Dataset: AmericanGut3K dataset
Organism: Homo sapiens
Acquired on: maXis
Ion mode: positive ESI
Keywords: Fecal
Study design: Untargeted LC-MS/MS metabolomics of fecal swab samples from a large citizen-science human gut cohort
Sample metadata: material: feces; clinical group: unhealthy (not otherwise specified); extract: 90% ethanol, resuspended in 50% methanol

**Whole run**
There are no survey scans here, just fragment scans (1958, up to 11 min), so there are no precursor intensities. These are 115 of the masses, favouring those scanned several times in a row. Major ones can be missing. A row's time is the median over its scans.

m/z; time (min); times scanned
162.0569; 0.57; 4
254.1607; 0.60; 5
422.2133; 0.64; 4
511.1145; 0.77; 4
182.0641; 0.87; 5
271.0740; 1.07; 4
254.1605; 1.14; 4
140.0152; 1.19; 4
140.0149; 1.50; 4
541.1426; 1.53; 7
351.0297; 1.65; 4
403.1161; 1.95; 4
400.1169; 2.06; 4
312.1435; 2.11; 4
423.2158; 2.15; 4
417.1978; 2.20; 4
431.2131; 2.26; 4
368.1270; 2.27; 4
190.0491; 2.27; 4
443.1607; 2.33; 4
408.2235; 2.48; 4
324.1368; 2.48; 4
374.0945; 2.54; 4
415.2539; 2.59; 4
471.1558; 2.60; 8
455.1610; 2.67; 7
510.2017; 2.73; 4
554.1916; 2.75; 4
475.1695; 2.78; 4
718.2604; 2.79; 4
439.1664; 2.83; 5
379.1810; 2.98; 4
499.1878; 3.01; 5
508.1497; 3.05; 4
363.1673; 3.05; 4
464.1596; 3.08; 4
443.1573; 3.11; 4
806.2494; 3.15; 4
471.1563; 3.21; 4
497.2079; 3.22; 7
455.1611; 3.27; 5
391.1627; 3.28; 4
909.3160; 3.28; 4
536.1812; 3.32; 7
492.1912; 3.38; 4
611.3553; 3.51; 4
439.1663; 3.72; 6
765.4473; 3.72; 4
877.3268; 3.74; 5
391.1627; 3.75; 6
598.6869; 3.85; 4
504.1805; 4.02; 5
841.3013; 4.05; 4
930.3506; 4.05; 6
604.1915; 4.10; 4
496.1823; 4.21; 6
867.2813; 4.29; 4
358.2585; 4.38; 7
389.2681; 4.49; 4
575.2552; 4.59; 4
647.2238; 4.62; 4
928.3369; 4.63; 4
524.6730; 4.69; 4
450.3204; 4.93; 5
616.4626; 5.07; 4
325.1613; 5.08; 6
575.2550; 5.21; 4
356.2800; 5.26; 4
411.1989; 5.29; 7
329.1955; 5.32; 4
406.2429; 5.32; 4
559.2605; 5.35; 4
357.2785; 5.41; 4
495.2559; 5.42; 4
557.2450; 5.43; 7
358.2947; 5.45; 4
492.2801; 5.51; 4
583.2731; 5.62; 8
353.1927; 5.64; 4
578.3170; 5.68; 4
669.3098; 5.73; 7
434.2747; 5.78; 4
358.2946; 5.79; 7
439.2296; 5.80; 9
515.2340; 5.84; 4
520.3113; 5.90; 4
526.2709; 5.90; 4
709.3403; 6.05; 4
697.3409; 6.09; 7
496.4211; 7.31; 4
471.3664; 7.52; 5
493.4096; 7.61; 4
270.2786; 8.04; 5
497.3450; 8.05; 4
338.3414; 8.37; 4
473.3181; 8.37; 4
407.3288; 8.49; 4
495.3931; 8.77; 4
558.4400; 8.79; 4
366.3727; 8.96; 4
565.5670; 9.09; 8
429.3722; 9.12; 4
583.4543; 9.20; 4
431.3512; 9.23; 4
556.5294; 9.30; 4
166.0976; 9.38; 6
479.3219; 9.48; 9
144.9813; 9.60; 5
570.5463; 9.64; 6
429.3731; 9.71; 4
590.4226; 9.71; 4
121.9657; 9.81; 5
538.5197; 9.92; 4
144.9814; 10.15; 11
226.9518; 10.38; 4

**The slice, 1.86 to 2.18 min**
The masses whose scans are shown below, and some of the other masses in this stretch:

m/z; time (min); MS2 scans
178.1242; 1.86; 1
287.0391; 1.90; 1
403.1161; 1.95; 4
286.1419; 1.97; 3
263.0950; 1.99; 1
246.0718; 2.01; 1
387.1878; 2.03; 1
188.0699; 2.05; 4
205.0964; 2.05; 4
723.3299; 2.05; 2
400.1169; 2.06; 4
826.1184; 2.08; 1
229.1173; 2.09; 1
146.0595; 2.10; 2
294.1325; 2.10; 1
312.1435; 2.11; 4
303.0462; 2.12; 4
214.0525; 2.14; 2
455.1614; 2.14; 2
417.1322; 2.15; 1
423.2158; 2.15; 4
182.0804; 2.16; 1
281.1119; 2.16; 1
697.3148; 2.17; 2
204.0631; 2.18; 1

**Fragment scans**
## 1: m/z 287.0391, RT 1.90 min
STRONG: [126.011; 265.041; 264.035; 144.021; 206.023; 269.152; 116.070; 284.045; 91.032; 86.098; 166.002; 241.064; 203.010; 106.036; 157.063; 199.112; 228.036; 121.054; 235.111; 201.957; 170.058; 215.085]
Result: Unassigned.

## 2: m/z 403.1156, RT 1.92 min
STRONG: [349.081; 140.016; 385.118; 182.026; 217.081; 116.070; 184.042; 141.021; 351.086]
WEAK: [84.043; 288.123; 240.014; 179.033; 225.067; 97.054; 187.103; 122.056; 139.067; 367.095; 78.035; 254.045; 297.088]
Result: Precursor loses 3 H2O to 349.081. Low-mass fragments fit 116.070 C5H10NO2+.

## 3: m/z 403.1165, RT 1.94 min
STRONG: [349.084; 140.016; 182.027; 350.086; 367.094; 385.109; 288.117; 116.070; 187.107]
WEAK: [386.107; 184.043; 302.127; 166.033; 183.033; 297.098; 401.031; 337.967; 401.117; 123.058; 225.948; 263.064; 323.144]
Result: Precursor loses 2 H2O to 367.094, 3 H2O to 349.084. Low-mass fragments fit 116.070 C5H10NO2+.

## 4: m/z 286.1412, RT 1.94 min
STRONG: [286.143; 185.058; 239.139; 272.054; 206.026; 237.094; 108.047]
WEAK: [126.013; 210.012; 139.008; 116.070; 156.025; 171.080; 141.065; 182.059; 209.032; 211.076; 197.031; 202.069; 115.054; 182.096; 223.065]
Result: Assigned ions: 185.058 C10H10NaO2+, 171.080 C12H11O+, 116.070 C5H10NO2+. Ion formula probably C15H21NNaO3+.

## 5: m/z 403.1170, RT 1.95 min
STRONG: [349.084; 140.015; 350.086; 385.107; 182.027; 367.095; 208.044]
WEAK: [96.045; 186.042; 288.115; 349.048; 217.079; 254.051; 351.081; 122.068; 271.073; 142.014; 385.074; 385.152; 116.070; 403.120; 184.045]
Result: Precursor loses H2O to 385.107, 2 H2O to 367.095, 3 H2O to 349.084.

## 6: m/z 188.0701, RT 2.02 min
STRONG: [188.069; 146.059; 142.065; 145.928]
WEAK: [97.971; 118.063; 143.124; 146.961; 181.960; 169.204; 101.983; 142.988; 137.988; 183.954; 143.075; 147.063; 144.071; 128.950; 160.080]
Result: Precursor loses C2H2O to 146.059, CH2O2 to 142.065. Composition C11H10NO2+; not identified further.

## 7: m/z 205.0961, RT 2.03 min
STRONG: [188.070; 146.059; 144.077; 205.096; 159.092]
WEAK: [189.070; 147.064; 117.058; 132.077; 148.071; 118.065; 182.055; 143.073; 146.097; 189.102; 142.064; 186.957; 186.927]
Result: Precursor loses NH3 to 188.070. Fragment formulas: 188.070 C11H10NO2+, 159.092 C10H11N2+, 146.059 C9H8NO+, 118.065 C8H8N+. Likely Tryptophan, NC(Cc1c[nH]c2ccccc12)C(=O)O (C11H12N2O2, [M+H]+). Likely class: Indoles and derivatives.
Possible structures for C11H12N2O2 [M+H]+ (probability): Tryptophan, NC(Cc1c[nH]c2ccccc12)C(=O)O, p=0.82 | not listed, p=0.18

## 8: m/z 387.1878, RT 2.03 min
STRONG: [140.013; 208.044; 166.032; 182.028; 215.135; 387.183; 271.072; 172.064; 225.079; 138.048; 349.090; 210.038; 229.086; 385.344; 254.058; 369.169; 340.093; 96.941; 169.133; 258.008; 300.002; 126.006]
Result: Ion formula probably C16H27N4O7+. This scan alone may not settle the call.

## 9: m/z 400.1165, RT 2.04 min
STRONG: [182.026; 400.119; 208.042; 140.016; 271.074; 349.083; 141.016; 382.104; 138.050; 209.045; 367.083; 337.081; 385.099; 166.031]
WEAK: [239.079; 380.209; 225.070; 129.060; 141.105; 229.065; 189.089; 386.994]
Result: Precursor loses H2O to 382.104, C5H7NO3 to 271.074. Likely CC(=O)Nc1ccc(O)c(SCC(NC(=O)CCC(N)C(=O)O)C(=O)O)c1 (C16H21N3O7S, [M+H]+). Likely class: Carboxylic acids and derivatives. This scan alone may not settle the call.
Possible structures for C16H21N3O7S [M+H]+ (probability): CC(=O)Nc1ccc(O)c(SCC(NC(=O)CCC(N)C(=O)O)C(=O)O)c1, p=0.72 | not listed, p=0.28

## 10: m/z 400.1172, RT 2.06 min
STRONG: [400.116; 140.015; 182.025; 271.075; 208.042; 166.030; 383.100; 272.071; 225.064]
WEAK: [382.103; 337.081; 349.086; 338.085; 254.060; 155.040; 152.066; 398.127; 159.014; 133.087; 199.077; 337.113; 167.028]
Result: Precursor loses C5H7NO3 to 271.075, C6H10O4 to 254.060. Likely CC(=O)Nc1ccc(O)c(SCC(NC(=O)CCC(N)C(=O)O)C(=O)O)c1 (C16H21N3O7S, [M+H]+). Likely class: Carboxylic acids and derivatives. This scan alone may not settle the call.
Possible structures for C16H21N3O7S [M+H]+ (probability): CC(=O)Nc1ccc(O)c(SCC(NC(=O)CCC(N)C(=O)O)C(=O)O)c1, p=0.72 | not listed, p=0.28

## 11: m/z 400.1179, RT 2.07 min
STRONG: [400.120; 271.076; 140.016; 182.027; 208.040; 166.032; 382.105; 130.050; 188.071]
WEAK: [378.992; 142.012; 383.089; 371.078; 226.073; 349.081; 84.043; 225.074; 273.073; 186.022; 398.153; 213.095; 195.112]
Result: Precursor loses NH3 to 383.089, C5H7NO3 to 271.076. Low-mass fragments fit 130.050 C5H8NO3+. Candidate ion formulas, none certain: C16H22N3O7S+ 0.64. The first would be C16H21N3O7S as [M+H]+.

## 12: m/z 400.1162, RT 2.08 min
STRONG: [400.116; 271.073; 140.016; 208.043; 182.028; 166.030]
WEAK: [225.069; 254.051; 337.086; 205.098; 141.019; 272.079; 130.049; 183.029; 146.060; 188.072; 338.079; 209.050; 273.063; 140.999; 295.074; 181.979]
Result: Precursor loses C5H7NO3 to 271.073. Assigned product ions: 337.086 C15H17N2O5S+, 271.073 C11H15N2O4S+, 225.069 C10H13N2O2S+, 208.043 C10H10NO2S+, 182.028 C8H8NO2S+, 140.016 C6H6NOS+. Likely CC(=O)Nc1ccc(O)c(SCC(NC(=O)CCC(N)C(=O)O)C(=O)O)c1 (C16H21N3O7S, [M+H]+). Likely class: Carboxylic acids and derivatives.
Possible structures for C16H21N3O7S [M+H]+ (probability): CC(=O)Nc1ccc(O)c(SCC(NC(=O)CCC(N)C(=O)O)C(=O)O)c1, p=0.73 | not listed, p=0.27

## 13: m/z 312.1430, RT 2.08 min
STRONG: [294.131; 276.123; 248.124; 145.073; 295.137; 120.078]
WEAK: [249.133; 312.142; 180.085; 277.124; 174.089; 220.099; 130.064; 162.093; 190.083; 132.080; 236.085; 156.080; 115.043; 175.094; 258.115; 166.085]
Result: Precursor loses H2O to 294.131. Ion C15H22NO6+, likely [M+H]+ of C15H21NO6; structure open.

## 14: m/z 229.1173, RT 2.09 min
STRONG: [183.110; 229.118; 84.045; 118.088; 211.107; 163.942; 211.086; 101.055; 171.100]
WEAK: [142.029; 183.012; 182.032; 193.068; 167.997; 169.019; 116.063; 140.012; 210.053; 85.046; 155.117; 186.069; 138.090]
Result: Precursor loses H2O to 211.107. Assigned product ions: 211.107 C10H15N2O3+, 171.100 C9H15O3+, 155.117 C8H15N2O+, 84.045 C4H6NO+. Composition C10H17N2O4+; not identified further.

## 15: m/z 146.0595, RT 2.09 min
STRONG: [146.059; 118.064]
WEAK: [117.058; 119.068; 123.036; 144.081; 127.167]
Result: Precursor loses CO to 118.064. Ion formula probably C9H8NO+. This scan alone may not settle the call.

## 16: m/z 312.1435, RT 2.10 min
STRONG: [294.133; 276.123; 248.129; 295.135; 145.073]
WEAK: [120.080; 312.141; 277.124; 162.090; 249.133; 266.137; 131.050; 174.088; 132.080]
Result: Fragment formulas: 294.133 C15H20NO5+, 276.123 C15H18NO4+, 248.129 C14H18NO3+, 120.080 C8H10N+. Ion C15H22NO6+, likely [M+H]+ of C15H21NO6; structure open.
Possible structures for C15H21NO6 [M+H]+ (probability): CC1OC(O)(CNC(Cc2ccccc2)C(=O)O)C(O)C1O (in silico), p=0.14 | CC1OC(O)C(NC(Cc2ccccc2)C(=O)O)C(O)C1O (in silico), p=0.03 | not listed, p=0.83

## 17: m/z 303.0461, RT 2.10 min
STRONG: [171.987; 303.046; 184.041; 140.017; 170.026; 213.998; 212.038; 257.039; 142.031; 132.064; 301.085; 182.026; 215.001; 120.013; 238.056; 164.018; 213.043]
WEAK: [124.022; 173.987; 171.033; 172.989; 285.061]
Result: Fragment formulas: 184.041 C8H10NO2S+, 171.987 C6H6NOS2+, 140.017 C6H6NOS+. Ion C11H15N2O4S2+, likely [M+H]+ of C11H14N2O4S2; structure open. Likely class: Carboxylic acids and derivatives.
Possible structures for C11H14N2O4S2 [M+H]+ (probability): CC(=O)Nc1ccc(O)c(SSCC(N)C(=O)O)c1 (in silico), p=0.19 | CC(=O)Nc1ccc(O)cc1SSCC(N)C(=O)O (in silico), p=0.03 | not listed, p=0.78

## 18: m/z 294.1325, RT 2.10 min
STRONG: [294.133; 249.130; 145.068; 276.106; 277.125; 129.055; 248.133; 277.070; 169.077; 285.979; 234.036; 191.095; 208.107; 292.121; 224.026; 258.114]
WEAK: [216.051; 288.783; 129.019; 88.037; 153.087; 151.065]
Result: Ion formula probably C15H20NO5+. This scan alone may not settle the call. Some main peaks are unassigned, so the spectrum may be mixed.

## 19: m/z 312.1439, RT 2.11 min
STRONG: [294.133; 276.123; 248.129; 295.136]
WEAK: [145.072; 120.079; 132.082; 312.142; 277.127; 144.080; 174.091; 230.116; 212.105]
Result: Assigned ions: 294.133 C15H20NO5+, 276.123 C15H18NO4+, 248.129 C14H18NO3+. Ion C15H22NO6+, likely [M+H]+ of C15H21NO6; structure open.
Possible structures for C15H21NO6 [M+H]+ (probability): CC1OC(O)(CNC(Cc2ccccc2)C(=O)O)C(O)C1O (in silico), p=0.13 | not listed, p=0.87

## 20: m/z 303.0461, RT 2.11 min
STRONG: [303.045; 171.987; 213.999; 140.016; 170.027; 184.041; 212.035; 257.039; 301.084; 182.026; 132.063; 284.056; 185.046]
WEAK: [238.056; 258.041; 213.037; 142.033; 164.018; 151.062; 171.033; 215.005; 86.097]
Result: Peaks explained: 213.999 C8H8NO2S2+, 171.987 C6H6NOS2+, 140.016 C6H6NOS+. Ion C11H15N2O4S2+, likely [M+H]+ of C11H14N2O4S2; structure open. Likely class: Carboxylic acids and derivatives.
Possible structures for C11H14N2O4S2 [M+H]+ (probability): CC(=O)Nc1ccc(O)c(SSCC(N)C(=O)O)c1 (in silico), p=0.19 | CC(=O)Nc1ccc(O)cc1SSCC(N)C(=O)O (in silico), p=0.03 | not listed, p=0.78

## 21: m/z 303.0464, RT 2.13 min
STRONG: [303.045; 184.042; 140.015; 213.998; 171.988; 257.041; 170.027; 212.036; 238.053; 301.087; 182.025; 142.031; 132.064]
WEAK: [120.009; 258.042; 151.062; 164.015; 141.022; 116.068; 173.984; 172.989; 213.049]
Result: Fragments: 213.998 C8H8NO2S2+, 184.042 C8H10NO2S+, 171.988 C6H6NOS2+, 140.015 C6H6NOS+. Ion C11H15N2O4S2+, likely [M+H]+ of C11H14N2O4S2; structure open. Likely class: Carboxylic acids and derivatives.
Possible structures for C11H14N2O4S2 [M+H]+ (probability): CC(=O)Nc1ccc(O)c(SSCC(N)C(=O)O)c1 (in silico), p=0.19 | CC(=O)Nc1ccc(O)cc1SSCC(N)C(=O)O (in silico), p=0.03 | not listed, p=0.78

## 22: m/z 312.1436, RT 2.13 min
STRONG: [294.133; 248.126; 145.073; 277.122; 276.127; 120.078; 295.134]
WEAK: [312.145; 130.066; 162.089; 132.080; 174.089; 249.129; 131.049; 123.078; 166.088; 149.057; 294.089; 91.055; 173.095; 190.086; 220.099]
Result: Peaks explained: 294.133 C15H20NO5+, 248.126 C14H18NO3+, 132.080 C9H10N+, 130.066 C9H8N+. Ion C15H22NO6+, likely [M+H]+ of C15H21NO6; structure open.
Possible structures for C15H21NO6 [M+H]+ (probability): CC1OC(O)(CNC(Cc2ccccc2)C(=O)O)C(O)C1O (in silico), p=0.13 | not listed, p=0.87

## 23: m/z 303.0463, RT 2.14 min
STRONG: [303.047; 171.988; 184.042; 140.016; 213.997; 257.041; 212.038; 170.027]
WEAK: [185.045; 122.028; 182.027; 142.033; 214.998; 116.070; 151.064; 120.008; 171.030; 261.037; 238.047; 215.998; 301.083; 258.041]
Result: Fragment formulas: 184.042 C8H10NO2S+, 171.988 C6H6NOS2+, 140.016 C6H6NOS+. Ion C11H15N2O4S2+, likely [M+H]+ of C11H14N2O4S2; structure open. Likely class: Carboxylic acids and derivatives.
Possible structures for C11H14N2O4S2 [M+H]+ (probability): CC(=O)Nc1ccc(O)c(SSCC(N)C(=O)O)c1 (in silico), p=0.19 | CC(=O)Nc1ccc(O)cc1SSCC(N)C(=O)O (in silico), p=0.03 | not listed, p=0.78

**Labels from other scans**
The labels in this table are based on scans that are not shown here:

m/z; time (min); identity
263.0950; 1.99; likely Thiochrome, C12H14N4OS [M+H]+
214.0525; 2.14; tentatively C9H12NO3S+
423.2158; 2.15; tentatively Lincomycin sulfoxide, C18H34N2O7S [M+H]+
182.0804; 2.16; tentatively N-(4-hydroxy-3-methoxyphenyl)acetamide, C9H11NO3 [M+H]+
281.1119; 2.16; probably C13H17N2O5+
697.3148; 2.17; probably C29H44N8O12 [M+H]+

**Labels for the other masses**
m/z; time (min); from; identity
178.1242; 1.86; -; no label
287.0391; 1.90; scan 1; no label
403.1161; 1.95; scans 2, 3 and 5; no label
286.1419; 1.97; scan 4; tentatively C15H21NNaO3+
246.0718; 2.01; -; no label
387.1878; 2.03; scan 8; tentatively C16H27N4O7+
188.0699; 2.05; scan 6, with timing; probably [M+H-NH3]+ of the molecule that gives 205.0964 (likely Tryptophan)
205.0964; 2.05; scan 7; likely Tryptophan, C11H12N2O2 [M+H]+
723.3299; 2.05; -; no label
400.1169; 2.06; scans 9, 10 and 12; likely CC(=O)Nc1ccc(O)c(SCC(NC(=O)CCC(N)C(=O)O)C(=O)O)c1, C16H21N3O7S [M+H]+
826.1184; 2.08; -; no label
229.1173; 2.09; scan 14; probably C10H17N2O4+
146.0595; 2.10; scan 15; tentatively C9H8NO+
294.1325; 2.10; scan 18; tentatively C15H20NO5+ (the spectrum may be mixed)
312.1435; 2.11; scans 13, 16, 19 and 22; probably C15H21NO6 [M+H]+
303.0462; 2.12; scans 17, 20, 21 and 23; probably C11H14N2O4S2 [M+H]+
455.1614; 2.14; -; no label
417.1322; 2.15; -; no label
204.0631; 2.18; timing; probably [M+Na]+ of the molecule that gives 182.0804 (tentatively N-(4-hydroxy-3-methoxyphenyl)acetamide)

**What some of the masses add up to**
- At 2.05 min, 2 masses probably come from one molecule, likely Tryptophan (C11H12N2O2): 205.0964 [M+H]+ and 188.0699 [M+H-NH3]+.
- At 2.16 min, 2 masses probably come from one molecule, tentatively N-(4-hydroxy-3-methoxyphenyl)acetamide (C9H11NO3): 182.0804 [M+H]+ and 204.0631 [M+Na]+.